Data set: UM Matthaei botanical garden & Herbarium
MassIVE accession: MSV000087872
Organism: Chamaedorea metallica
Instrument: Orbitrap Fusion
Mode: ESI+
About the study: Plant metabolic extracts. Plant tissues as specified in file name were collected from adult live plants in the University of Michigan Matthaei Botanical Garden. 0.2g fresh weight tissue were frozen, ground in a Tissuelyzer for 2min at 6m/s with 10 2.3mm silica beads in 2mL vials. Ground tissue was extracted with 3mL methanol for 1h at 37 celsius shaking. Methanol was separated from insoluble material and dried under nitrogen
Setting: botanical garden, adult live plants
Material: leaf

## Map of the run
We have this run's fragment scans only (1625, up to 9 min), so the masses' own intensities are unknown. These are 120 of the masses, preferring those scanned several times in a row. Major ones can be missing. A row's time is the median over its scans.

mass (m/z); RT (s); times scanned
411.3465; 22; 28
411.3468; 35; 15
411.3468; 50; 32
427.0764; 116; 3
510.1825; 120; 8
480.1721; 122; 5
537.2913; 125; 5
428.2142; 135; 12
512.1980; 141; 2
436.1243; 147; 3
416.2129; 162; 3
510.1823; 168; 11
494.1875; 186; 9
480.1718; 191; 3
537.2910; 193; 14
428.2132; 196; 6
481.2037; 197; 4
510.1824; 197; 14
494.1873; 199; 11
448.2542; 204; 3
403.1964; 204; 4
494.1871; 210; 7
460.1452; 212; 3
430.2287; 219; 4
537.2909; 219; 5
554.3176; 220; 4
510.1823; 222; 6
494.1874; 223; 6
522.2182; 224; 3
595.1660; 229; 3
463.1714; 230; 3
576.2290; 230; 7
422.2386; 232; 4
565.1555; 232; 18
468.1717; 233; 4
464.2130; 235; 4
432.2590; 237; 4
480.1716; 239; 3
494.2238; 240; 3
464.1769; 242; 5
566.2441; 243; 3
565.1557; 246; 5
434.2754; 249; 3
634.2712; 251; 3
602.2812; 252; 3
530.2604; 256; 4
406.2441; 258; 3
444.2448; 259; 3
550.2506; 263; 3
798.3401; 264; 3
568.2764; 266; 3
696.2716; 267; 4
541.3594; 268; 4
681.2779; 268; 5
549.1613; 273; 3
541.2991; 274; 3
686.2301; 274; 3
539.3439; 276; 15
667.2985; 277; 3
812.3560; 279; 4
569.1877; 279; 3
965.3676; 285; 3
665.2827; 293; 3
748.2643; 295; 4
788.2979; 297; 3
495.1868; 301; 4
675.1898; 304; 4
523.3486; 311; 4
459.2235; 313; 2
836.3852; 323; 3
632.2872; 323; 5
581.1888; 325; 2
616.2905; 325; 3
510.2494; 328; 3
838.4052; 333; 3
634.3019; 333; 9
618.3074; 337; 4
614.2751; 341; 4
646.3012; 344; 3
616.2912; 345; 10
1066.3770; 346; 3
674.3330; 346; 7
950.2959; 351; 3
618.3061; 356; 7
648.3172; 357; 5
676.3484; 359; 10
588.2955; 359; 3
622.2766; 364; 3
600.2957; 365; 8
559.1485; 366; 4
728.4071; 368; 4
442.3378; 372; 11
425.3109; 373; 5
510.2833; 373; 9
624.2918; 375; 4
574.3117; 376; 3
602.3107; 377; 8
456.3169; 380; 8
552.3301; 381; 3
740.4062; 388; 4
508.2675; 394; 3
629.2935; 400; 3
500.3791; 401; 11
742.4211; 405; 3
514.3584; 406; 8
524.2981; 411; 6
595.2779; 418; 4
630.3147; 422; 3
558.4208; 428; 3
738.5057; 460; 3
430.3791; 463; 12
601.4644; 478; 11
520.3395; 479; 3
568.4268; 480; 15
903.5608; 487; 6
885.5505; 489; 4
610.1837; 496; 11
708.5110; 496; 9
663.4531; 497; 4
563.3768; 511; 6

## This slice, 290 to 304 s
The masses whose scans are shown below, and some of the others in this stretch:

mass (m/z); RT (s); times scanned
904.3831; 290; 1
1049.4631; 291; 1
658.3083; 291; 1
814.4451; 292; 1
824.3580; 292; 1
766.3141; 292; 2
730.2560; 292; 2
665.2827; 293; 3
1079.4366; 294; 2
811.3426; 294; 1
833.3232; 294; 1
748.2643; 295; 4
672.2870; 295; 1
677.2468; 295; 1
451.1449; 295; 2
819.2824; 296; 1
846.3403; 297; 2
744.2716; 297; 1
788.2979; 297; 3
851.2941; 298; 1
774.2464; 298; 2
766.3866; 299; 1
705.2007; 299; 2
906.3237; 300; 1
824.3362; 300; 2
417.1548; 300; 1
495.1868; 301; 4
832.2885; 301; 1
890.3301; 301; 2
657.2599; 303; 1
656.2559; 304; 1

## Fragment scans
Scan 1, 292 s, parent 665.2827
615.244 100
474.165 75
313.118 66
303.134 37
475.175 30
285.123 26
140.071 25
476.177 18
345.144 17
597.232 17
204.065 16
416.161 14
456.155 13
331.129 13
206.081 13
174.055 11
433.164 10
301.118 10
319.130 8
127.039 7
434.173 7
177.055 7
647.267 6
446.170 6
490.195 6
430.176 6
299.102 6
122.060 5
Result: Tentative composition C34H41N4O10+.
Annotated peaks: m/z 615.244 C33H35N4O8+; m/z 597.232 C30H35N3O10+•; m/z 476.177 C23H28N2O9+•; m/z 475.175 C28H27O7+; m/z 474.165 C26H24N3O6+; m/z 456.155 C26H22N3O5+; m/z 434.173 C24H24N3O5+; m/z 430.176 C25H24N3O4+; m/z 416.161 C24H22N3O4+; m/z 345.144 C18H21N2O5+; m/z 331.129 C17H19N2O5+; m/z 319.130 C16H19N2O5+; m/z 313.118 C17H17N2O4+; m/z 303.134 C16H19N2O4+; m/z 301.118 C16H17N2O4+; m/z 299.102 C16H15N2O4+; m/z 285.123 C16H17N2O3+; m/z 206.081 C11H12NO3+; m/z 204.065 C11H10NO3+; m/z 177.055 C10H9O3+; m/z 174.055 C10H8NO2+; m/z 140.071 C7H10NO2+; m/z 122.060 C7H8NO+

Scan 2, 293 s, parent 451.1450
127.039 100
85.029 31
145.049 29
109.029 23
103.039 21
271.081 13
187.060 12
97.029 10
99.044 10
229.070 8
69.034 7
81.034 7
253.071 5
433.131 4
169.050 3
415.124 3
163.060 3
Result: Ion formula C18H27O13+; adduct and structure open.
Annotated peaks: m/z 271.081 C12H15O7+; m/z 253.071 C12H13O6+; m/z 229.070 C10H13O6+; m/z 187.060 C8H11O5+; m/z 145.049 C6H9O4+; m/z 109.029 C6H5O2+; m/z 103.039 C4H7O3+; m/z 99.044 C5H7O2+; m/z 97.029 C5H5O2+; m/z 85.029 C4H5O2+; m/z 81.034 C5H5O+; m/z 69.034 C4H5O+

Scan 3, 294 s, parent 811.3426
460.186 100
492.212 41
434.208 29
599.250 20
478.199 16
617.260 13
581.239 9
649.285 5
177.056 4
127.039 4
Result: Tentative composition C35H56NO20+. The selected precursor is its M+1 isotope peak.

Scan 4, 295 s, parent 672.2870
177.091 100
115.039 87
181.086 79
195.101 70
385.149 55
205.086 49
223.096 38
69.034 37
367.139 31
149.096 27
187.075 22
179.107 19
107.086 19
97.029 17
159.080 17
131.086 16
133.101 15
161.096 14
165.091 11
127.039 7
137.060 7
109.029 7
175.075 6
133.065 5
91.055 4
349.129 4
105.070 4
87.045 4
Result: Tentative composition C31H46NO15+.
Annotated peaks: m/z 385.149 C18H25O9+; m/z 367.139 C18H23O8+; m/z 349.129 C18H21O7+; m/z 223.096 C12H15O4+; m/z 205.086 C12H13O3+; m/z 195.101 C11H15O3+; m/z 187.075 C12H11O2+; m/z 181.086 C10H13O3+; m/z 179.107 C11H15O2+; m/z 177.091 C11H13O2+; m/z 175.075 C11H11O2+; m/z 165.091 C10H13O2+; m/z 161.096 C11H13O+; m/z 159.080 C11H11O+; m/z 149.096 C10H13O+; m/z 137.060 C8H9O2+; m/z 133.101 C10H13+; m/z 133.065 C9H9O+; m/z 131.086 C10H11+; m/z 115.039 C5H7O3+; m/z 109.029 C6H5O2+; m/z 107.086 C8H11+; m/z 105.070 C8H9+; m/z 97.029 C5H5O2+; m/z 91.055 C7H7+; m/z 87.045 C4H7O2+; m/z 69.034 C4H5O+

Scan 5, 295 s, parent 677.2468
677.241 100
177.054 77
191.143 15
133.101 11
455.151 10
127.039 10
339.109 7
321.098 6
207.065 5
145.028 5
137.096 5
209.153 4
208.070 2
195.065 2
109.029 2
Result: Tentative composition C33H41O15+. A better scan would help confirm this.
Annotated peaks: m/z 677.241 C33H41O15+ precursor; m/z 339.109 C16H19O8+; m/z 321.098 C16H17O7+; m/z 209.153 C13H21O2+; m/z 207.065 C11H11O4+; m/z 191.143 C13H19O+; m/z 177.054 C10H9O3+; m/z 145.028 C9H5O2+; m/z 137.096 C9H13O+; m/z 133.101 C10H13+

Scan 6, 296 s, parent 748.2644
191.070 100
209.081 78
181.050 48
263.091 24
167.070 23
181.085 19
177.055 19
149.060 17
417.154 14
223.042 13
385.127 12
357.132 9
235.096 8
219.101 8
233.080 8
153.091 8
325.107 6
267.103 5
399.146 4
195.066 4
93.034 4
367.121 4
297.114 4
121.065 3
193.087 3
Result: Tentative composition C32H46NO19+. This ion alone may not settle the call.
Annotated peaks: m/z 417.154 C22H25O8+; m/z 399.146 C22H23O7+; m/z 385.127 C21H21O7+; m/z 357.132 C20H21O6+; m/z 325.107 C19H17O5+; m/z 267.103 C17H15O3+; m/z 263.091 C14H15O5+; m/z 235.096 C13H15O4+; m/z 233.080 C13H13O4+; m/z 219.101 C13H15O3+; m/z 209.081 C11H13O4+; m/z 191.070 C11H11O3+; m/z 181.085 C10H13O3+; m/z 181.050 C9H9O4+; m/z 177.055 C10H9O3+; m/z 167.070 C9H11O3+; m/z 153.091 C9H13O2+; m/z 149.060 C9H9O2+

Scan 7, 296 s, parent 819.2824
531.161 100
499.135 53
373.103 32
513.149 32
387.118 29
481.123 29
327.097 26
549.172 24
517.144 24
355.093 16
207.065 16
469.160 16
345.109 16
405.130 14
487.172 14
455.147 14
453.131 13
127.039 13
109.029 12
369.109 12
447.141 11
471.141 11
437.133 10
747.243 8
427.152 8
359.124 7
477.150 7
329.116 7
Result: By mass alone: 109.029 C6H5O2+. Formula: undetermined. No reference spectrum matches.

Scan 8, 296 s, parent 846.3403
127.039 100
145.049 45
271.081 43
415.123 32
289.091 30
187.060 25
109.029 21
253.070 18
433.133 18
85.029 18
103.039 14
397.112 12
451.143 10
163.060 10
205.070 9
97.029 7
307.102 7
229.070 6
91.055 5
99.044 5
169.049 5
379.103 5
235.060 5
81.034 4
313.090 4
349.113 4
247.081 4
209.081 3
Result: Likely formula C38H52O20 ([M+NH4]+, ion C38H56NO20+).
Annotated peaks: m/z 451.143 C28H21NO5+•; m/z 433.133 C18H25O12+; m/z 415.123 C18H23O11+; m/z 397.112 C18H21O10+; m/z 379.103 C18H19O9+; m/z 307.102 C12H19O9+; m/z 289.091 C12H17O8+; m/z 271.081 C12H15O7+; m/z 253.070 C12H13O6+; m/z 235.060 C12H11O5+; m/z 229.070 C10H13O6+; m/z 205.070 C8H13O6+; m/z 187.060 C8H11O5+; m/z 169.049 C8H9O4+; m/z 163.060 C6H11O5+; m/z 145.049 C6H9O4+; m/z 109.029 C6H5O2+; m/z 103.039 C4H7O3+; m/z 99.044 C5H7O2+; m/z 97.029 C5H5O2+; m/z 91.055 C7H7+; m/z 85.029 C4H5O2+; m/z 81.034 C5H5O+

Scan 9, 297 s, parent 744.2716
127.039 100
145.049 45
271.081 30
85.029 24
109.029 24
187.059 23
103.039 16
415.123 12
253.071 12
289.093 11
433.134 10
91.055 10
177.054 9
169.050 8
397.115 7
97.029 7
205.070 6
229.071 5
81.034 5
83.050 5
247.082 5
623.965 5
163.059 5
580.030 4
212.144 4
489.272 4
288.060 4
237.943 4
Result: Likely formula C33H42O18 ([M+NH4]+, ion C33H46NO18+).
Annotated peaks: m/z 489.272 C24H41O10+; m/z 433.134 C18H25O12+; m/z 415.123 C18H23O11+; m/z 397.115 C18H21O10+; m/z 289.093 C12H17O8+; m/z 271.081 C12H15O7+; m/z 253.071 C12H13O6+; m/z 247.082 C10H15O7+; m/z 229.071 C10H13O6+; m/z 212.144 C15H18N+; m/z 205.070 C8H13O6+; m/z 177.054 C10H9O3+; m/z 169.050 C8H9O4+; m/z 145.049 C6H9O4+; m/z 109.029 C6H5O2+; m/z 103.039 C4H7O3+; m/z 97.029 C5H5O2+; m/z 91.055 C7H7+; m/z 85.029 C4H5O2+; m/z 83.050 C5H7O+; m/z 81.034 C5H5O+

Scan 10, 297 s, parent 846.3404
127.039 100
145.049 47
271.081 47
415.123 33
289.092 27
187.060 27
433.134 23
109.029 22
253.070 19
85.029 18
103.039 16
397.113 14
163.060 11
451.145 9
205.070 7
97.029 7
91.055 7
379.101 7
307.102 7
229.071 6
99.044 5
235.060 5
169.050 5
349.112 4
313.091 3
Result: Likely formula C38H52O20 ([M+NH4]+, ion C38H56NO20+).
Annotated peaks: m/z 451.145 C18H27O13+; m/z 433.134 C18H25O12+; m/z 415.123 C18H23O11+; m/z 397.113 C18H21O10+; m/z 379.101 C18H19O9+; m/z 349.112 C14H21O10+; m/z 307.102 C12H19O9+; m/z 289.092 C12H17O8+; m/z 271.081 C12H15O7+; m/z 253.070 C12H13O6+; m/z 235.060 C12H11O5+; m/z 229.071 C10H13O6+; m/z 205.070 C8H13O6+; m/z 187.060 C8H11O5+; m/z 169.050 C8H9O4+; m/z 163.060 C6H11O5+; m/z 145.049 C6H9O4+; m/z 109.029 C6H5O2+; m/z 103.039 C4H7O3+; m/z 99.044 C5H7O2+; m/z 97.029 C5H5O2+; m/z 91.055 C7H7+; m/z 85.029 C4H5O2+

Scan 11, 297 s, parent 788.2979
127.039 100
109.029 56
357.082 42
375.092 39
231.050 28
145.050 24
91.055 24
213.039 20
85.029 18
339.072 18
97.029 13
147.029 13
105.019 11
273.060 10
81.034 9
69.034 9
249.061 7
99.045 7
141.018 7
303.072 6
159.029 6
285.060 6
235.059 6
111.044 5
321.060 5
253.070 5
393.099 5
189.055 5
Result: Likely formula C35H46O19 ([M+NH4]+, ion C35H50NO19+).
Annotated peaks: m/z 393.099 C22H17O7+; m/z 375.092 C15H19O11+; m/z 357.082 C15H17O10+; m/z 339.072 C15H15O9+; m/z 321.060 C15H13O8+; m/z 303.072 C12H15O9+; m/z 285.060 C12H13O8+; m/z 273.060 C11H13O8+; m/z 253.070 C12H13O6+; m/z 249.061 C9H13O8+; m/z 235.059 C12H11O5+; m/z 231.050 C9H11O7+; m/z 213.039 C9H9O6+; m/z 189.055 C11H9O3+; m/z 159.029 C6H7O5+; m/z 147.029 C5H7O5+; m/z 145.050 C6H9O4+; m/z 141.018 C6H5O4+; m/z 111.044 C6H7O2+; m/z 109.029 C6H5O2+; m/z 105.019 C3H5O4+; m/z 99.045 C5H7O2+; m/z 97.029 C5H5O2+; m/z 91.055 C7H7+; m/z 85.029 C4H5O2+; m/z 81.034 C5H5O+; m/z 69.034 C4H5O+

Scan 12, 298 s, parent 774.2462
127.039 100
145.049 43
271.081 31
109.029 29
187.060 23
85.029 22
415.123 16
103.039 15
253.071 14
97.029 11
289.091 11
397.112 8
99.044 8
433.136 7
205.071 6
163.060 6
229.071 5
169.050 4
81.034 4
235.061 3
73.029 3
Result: Likely formula C33H40O20 ([M+NH4]+, ion C33H44NO20+).
Annotated peaks: m/z 433.136 C18H25O12+; m/z 415.123 C18H23O11+; m/z 397.112 C18H21O10+; m/z 289.091 C12H17O8+; m/z 271.081 C12H15O7+; m/z 253.071 C12H13O6+; m/z 229.071 C10H13O6+; m/z 205.071 C8H13O6+; m/z 187.060 C8H11O5+; m/z 169.050 C8H9O4+; m/z 163.060 C6H11O5+; m/z 145.049 C6H9O4+; m/z 109.029 C6H5O2+; m/z 103.039 C4H7O3+; m/z 99.044 C5H7O2+; m/z 97.029 C5H5O2+; m/z 85.029 C4H5O2+

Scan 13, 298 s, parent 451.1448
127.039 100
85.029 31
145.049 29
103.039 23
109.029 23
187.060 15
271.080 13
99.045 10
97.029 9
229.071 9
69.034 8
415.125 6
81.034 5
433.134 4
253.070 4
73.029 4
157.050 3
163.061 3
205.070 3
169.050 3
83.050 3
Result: Ion formula C18H27O13+; adduct and structure open.
Annotated peaks: m/z 415.125 C18H23O11+ (loss of 2 H2O); m/z 229.071 C10H13O6+; m/z 187.060 C8H11O5+; m/z 145.049 C6H9O4+; m/z 109.029 C6H5O2+; m/z 103.039 C4H7O3+; m/z 99.045 C5H7O2+; m/z 97.029 C5H5O2+; m/z 85.029 C4H5O2+; m/z 81.034 C5H5O+; m/z 69.034 C4H5O+

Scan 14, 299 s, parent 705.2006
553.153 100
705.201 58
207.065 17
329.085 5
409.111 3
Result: Likely formula C31H38O17 ([M+Na]+, ion C31H38NaO17+). Likely class: Tannins.
Annotated peaks: m/z 705.201 C31H38NaO17+ precursor; m/z 553.153 C23H30NaO14+; m/z 329.085 C12H18NaO9+; m/z 207.065 C11H11O4+

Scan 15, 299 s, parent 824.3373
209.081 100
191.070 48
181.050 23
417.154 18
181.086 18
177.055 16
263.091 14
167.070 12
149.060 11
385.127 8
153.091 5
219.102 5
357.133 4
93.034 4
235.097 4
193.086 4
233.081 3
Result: Likely formula C39H50O18 ([M+NH4]+, ion C39H54NO18+). Likely class: Lignan glycosides.
Annotated peaks: m/z 417.154 C22H25O8+; m/z 385.127 C21H21O7+; m/z 357.133 C20H21O6+; m/z 263.091 C14H15O5+; m/z 219.102 C13H15O3+; m/z 209.081 C11H13O4+; m/z 191.070 C11H11O3+; m/z 181.086 C10H13O3+; m/z 181.050 C9H9O4+; m/z 177.055 C10H9O3+; m/z 167.070 C9H11O3+; m/z 153.091 C9H13O2+; m/z 149.060 C9H9O2+
Structure candidates for C39H50O18 [M+NH4]+, most likely first: COc1cc(C2OCC3C(c4cc(OC)c(OC(CO)C(O)c5cc(OC)c(OC6OC(CO)C(O)C(O)C6O)c(OC)c5)c(OC)c4)OCC23)cc(OC)c1O 9%; COc1cc(C(O)C(CO)Oc2c(OC)cc(C3OCC4C(c5cc(OC)c(OC6OC(CO)C(O)C(O)C6O)c(OC)c5)OCC34)cc2OC)cc(OC)c1O 7%; other 84%

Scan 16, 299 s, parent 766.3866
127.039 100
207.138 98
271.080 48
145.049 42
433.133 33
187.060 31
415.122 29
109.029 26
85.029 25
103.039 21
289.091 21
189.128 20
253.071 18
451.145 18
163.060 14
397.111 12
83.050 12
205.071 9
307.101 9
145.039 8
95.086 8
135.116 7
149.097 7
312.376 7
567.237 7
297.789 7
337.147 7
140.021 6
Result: Tentative composition C35H60NO17+.
Annotated peaks: m/z 451.145 C18H27O13+; m/z 433.133 C18H25O12+; m/z 415.122 C18H23O11+; m/z 397.111 C28H15NO2+•; m/z 289.091 C12H17O8+; m/z 253.071 C12H13O6+; m/z 207.138 C13H19O2+; m/z 205.071 C8H13O6+; m/z 189.128 C13H17O+; m/z 187.060 C8H11O5+; m/z 163.060 C6H11O5+; m/z 149.097 C10H13O+; m/z 135.116 C10H15+; m/z 109.029 C6H5O2+; m/z 103.039 C4H7O3+; m/z 95.086 C7H11+; m/z 85.029 C4H5O2+; m/z 83.050 C5H7O+

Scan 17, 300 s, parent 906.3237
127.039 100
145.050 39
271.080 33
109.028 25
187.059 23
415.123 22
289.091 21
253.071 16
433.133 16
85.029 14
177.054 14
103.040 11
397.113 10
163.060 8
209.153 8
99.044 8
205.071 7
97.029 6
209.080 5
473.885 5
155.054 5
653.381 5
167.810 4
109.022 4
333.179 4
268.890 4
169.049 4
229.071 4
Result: Likely formula C39H52O23 ([M+NH4]+, ion C39H56NO23+).
Annotated peaks: m/z 433.133 C18H25O12+; m/z 415.123 C18H23O11+; m/z 397.113 C18H21O10+; m/z 289.091 C12H17O8+; m/z 271.080 C12H15O7+; m/z 253.071 C12H13O6+; m/z 209.153 C13H21O2+; m/z 205.071 C8H13O6+; m/z 177.054 C10H9O3+; m/z 169.049 C8H9O4+; m/z 163.060 C6H11O5+; m/z 145.050 C6H9O4+; m/z 109.028 C6H5O2+; m/z 103.040 C4H7O3+; m/z 99.044 C5H7O2+; m/z 97.029 C5H5O2+; m/z 85.029 C4H5O2+

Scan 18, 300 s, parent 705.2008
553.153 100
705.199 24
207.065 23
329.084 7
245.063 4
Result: Likely formula C31H38O17 ([M+Na]+, ion C31H38NaO17+). Likely class: Tannins.
Annotated peaks: m/z 705.199 C31H38NaO17+ precursor; m/z 553.153 C23H30NaO14+; m/z 329.084 C12H18NaO9+; m/z 207.065 C11H11O4+

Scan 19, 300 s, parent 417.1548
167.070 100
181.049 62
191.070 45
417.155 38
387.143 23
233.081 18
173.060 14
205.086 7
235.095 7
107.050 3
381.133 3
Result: Ion formula C22H25O8+; adduct and structure open. Likely class: Furanoid lignans.
Annotated peaks: m/z 417.155 C22H25O8+ precursor; m/z 387.143 C21H23O7+ (loss of CH2O); m/z 233.081 C13H13O4+; m/z 205.086 C12H13O3+; m/z 191.070 C11H11O3+; m/z 181.049 C9H9O4+; m/z 173.060 C11H9O2+; m/z 167.070 C9H11O3+

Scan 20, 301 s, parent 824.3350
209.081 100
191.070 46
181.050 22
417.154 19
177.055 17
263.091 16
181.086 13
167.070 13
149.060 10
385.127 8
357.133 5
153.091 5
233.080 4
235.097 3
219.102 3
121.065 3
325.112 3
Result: Likely formula C39H50O18 ([M+NH4]+, ion C39H54NO18+). Likely class: Lignan glycosides.
Annotated peaks: m/z 417.154 C22H25O8+; m/z 385.127 C21H21O7+; m/z 357.133 C20H21O6+; m/z 263.091 C14H15O5+; m/z 233.080 C13H13O4+; m/z 209.081 C11H13O4+; m/z 191.070 C11H11O3+; m/z 181.086 C10H13O3+; m/z 181.050 C9H9O4+; m/z 177.055 C10H9O3+; m/z 167.070 C9H11O3+; m/z 153.091 C9H13O2+; m/z 149.060 C9H9O2+
Structure candidates for C39H50O18 [M+NH4]+, most likely first: COc1cc(C2OCC3C(c4cc(OC)c(OC(CO)C(O)c5cc(OC)c(OC6OC(CO)C(O)C(O)C6O)c(OC)c5)c(OC)c4)OCC23)cc(OC)c1O 9%; COc1cc(C(O)C(CO)Oc2c(OC)cc(C3OCC4C(c5cc(OC)c(OC6OC(CO)C(O)C(O)C6O)c(OC)c5)OCC34)cc2OC)cc(OC)c1O 7%; other 84%

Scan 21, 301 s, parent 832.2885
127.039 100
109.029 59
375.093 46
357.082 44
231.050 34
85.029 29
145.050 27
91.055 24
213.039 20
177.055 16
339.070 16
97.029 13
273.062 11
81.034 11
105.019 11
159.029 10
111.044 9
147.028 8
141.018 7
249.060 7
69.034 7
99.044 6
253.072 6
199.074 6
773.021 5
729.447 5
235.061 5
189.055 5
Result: Tentative composition C36H50NO21+.
Annotated peaks: m/z 375.093 C15H19O11+; m/z 357.082 C15H17O10+; m/z 339.070 C15H15O9+; m/z 273.062 C11H13O8+; m/z 253.072 C12H13O6+; m/z 249.060 C9H13O8+; m/z 235.061 C12H11O5+; m/z 231.050 C9H11O7+; m/z 213.039 C9H9O6+; m/z 189.055 C11H9O3+; m/z 177.055 C10H9O3+; m/z 159.029 C6H7O5+; m/z 147.028 C5H7O5+; m/z 145.050 C6H9O4+; m/z 141.018 C6H5O4+; m/z 111.044 C6H7O2+; m/z 109.029 C6H5O2+; m/z 105.019 C3H5O4+; m/z 99.044 C5H7O2+; m/z 97.029 C5H5O2+; m/z 91.055 C7H7+; m/z 85.029 C4H5O2+; m/z 81.034 C5H5O+; m/z 69.034 C4H5O+

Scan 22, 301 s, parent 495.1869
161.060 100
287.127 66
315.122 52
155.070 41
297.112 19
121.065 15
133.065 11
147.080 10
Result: Likely formula C24H30O11 ([M+H]+, ion C24H31O11+).
Annotated peaks: m/z 315.122 C18H19O5+; m/z 297.112 C18H17O4+; m/z 287.127 C17H19O4+; m/z 161.060 C10H9O2+; m/z 155.070 C8H11O3+; m/z 147.080 C10H11O+; m/z 133.065 C9H9O+; m/z 121.065 C8H9O+

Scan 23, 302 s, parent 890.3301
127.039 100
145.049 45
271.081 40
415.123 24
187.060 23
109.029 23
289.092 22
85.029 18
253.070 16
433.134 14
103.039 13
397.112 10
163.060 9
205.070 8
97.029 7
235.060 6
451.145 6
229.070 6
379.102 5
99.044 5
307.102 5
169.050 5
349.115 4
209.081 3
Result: Likely formula C39H52O22 ([M+NH4]+, ion C39H56NO22+).
Annotated peaks: m/z 451.145 C18H27O13+; m/z 433.134 C18H25O12+; m/z 415.123 C18H23O11+; m/z 397.112 C18H21O10+; m/z 379.102 C18H19O9+; m/z 307.102 C12H19O9+; m/z 289.092 C12H17O8+; m/z 271.081 C12H15O7+; m/z 253.070 C12H13O6+; m/z 235.060 C12H11O5+; m/z 229.070 C10H13O6+; m/z 205.070 C8H13O6+; m/z 187.060 C8H11O5+; m/z 169.050 C8H9O4+; m/z 163.060 C6H11O5+; m/z 145.049 C6H9O4+; m/z 109.029 C6H5O2+; m/z 103.039 C4H7O3+; m/z 99.044 C5H7O2+; m/z 97.029 C5H5O2+; m/z 85.029 C4H5O2+

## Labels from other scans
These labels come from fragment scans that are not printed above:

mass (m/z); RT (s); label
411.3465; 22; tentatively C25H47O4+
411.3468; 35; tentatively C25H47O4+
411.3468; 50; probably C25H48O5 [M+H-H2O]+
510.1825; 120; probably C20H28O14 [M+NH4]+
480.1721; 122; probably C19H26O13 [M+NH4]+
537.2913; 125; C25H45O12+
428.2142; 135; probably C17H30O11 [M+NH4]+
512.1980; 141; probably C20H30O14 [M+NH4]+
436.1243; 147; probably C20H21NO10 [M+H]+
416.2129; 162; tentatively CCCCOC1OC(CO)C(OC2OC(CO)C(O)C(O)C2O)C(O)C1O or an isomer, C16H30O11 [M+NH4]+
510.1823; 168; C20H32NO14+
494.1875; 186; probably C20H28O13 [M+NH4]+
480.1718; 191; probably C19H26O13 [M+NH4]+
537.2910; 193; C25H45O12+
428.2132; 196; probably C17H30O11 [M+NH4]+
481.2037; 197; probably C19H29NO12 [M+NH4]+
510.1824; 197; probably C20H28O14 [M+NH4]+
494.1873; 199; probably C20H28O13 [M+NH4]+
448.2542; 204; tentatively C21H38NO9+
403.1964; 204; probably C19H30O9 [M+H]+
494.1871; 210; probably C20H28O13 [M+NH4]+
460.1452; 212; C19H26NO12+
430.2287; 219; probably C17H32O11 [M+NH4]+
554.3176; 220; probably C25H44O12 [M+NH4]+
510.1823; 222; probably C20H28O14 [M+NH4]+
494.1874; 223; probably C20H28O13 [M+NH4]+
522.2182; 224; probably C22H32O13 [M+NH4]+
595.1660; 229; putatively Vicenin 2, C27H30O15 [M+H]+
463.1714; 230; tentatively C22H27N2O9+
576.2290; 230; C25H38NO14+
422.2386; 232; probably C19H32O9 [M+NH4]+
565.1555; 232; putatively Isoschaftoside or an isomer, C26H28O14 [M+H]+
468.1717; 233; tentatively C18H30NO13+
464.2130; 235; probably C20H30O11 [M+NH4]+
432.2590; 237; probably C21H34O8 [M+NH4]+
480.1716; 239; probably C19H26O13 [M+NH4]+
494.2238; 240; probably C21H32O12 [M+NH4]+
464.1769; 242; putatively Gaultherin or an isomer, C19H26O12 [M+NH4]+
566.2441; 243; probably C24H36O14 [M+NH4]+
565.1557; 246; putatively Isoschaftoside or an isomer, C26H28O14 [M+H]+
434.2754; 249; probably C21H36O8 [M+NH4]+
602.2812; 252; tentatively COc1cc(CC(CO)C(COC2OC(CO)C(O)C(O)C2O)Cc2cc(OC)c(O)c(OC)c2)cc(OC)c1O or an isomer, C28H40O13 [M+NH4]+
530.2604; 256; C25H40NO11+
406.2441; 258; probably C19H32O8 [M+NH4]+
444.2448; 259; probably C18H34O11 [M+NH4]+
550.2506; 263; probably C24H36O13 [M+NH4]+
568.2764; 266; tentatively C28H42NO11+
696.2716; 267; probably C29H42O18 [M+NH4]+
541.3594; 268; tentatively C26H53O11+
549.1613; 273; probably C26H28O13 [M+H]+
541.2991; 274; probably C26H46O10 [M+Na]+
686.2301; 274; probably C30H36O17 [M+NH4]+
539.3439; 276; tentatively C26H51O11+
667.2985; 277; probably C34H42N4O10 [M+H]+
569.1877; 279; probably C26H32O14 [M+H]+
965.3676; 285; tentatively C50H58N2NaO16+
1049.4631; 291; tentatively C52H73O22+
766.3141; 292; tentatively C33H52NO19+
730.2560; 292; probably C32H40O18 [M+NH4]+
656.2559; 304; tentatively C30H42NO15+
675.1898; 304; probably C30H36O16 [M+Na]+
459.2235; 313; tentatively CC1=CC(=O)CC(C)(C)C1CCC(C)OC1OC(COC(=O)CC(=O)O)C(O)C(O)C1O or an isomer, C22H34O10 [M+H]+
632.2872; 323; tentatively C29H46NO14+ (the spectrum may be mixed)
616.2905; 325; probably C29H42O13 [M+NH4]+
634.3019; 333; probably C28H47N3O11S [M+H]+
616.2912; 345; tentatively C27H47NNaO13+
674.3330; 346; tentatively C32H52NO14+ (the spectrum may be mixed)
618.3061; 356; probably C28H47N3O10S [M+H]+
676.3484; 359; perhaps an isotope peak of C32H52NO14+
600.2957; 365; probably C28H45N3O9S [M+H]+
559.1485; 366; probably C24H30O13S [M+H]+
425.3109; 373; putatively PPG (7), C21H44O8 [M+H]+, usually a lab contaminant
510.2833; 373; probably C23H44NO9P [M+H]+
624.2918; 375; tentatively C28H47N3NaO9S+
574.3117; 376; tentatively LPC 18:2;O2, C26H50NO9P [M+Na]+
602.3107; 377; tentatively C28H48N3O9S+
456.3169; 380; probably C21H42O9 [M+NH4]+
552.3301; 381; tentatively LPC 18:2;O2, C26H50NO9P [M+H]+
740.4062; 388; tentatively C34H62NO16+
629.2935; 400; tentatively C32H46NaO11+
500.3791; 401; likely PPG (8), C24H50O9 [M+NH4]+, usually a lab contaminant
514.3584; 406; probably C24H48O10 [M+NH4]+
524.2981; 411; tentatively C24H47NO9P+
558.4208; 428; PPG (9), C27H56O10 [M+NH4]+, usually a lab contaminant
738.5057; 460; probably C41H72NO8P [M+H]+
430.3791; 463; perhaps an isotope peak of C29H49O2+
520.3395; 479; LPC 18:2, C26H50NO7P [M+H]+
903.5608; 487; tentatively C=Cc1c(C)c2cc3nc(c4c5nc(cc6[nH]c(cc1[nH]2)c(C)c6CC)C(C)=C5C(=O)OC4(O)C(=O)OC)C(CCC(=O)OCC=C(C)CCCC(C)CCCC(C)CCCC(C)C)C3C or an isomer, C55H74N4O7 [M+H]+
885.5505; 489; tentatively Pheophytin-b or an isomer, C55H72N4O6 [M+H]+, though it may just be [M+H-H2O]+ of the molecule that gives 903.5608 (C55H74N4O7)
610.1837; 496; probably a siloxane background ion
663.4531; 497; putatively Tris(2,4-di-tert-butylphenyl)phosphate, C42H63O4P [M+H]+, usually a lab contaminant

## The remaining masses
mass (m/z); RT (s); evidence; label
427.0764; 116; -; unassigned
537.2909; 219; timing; probably [M+H]+ of the molecule that gives 554.3176 (C25H44O12)
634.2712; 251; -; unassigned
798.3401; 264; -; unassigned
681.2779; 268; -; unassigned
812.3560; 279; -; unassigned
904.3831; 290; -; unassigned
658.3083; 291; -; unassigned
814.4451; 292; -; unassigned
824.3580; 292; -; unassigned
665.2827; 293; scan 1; tentatively C34H41N4O10+
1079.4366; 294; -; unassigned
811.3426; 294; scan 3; perhaps an isotope peak of C35H56NO20+
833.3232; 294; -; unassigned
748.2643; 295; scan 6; tentatively C32H46NO19+
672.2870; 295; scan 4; tentatively C31H46NO15+
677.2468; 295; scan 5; tentatively C33H41O15+
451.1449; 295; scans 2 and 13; C18H27O13+
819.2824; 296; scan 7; unassigned
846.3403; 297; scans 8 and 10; probably C38H52O20 [M+NH4]+
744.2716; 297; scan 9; probably C33H42O18 [M+NH4]+
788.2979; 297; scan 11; probably C35H46O19 [M+NH4]+
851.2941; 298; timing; probably [M+Na]+ of the molecule that gives 846.3403 (C38H52O20)
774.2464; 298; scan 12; probably C33H40O20 [M+NH4]+
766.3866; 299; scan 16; tentatively C35H60NO17+
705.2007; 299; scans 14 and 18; probably C31H38O17 [M+Na]+
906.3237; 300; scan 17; probably C39H52O23 [M+NH4]+
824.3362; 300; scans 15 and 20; probably C39H50O18 [M+NH4]+
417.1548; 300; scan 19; C22H25O8+
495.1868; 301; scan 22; probably C24H30O11 [M+H]+
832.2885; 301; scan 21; tentatively C36H50NO21+
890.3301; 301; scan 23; probably C39H52O22 [M+NH4]+
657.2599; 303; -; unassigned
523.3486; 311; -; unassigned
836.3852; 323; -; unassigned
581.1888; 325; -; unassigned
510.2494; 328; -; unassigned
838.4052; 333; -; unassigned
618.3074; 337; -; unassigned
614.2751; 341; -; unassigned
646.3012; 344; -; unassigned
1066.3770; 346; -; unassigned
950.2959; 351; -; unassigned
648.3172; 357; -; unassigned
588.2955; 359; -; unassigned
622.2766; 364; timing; probably [M+Na]+ of the molecule that gives 600.2957 (C28H45N3O9S)
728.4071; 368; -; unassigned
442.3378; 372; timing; probably [M+NH4]+ of the molecule that gives 425.3109 (putatively PPG (7)), usually a lab contaminant
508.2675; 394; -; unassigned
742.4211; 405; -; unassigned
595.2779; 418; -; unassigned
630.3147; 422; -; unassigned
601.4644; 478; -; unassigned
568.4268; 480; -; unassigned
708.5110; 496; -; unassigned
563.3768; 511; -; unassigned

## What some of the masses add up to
- At 220 s, 2 masses probably come from one molecule, C25H44O12: 554.3176 [M+NH4]+ and 537.2909 [M+H]+.
- At 297 s, 2 masses probably come from one molecule, C38H52O20: 846.3403 [M+NH4]+ and 851.2941 [M+Na]+.
- At 365 s, 2 masses probably come from one molecule, C28H45N3O9S: 600.2957 [M+H]+ and 622.2766 [M+Na]+.
- At 373 s, 2 masses probably come from one molecule, putatively PPG (7) (C21H44O8), usually a lab contaminant: 425.3109 [M+H]+ and 442.3378 [M+NH4]+.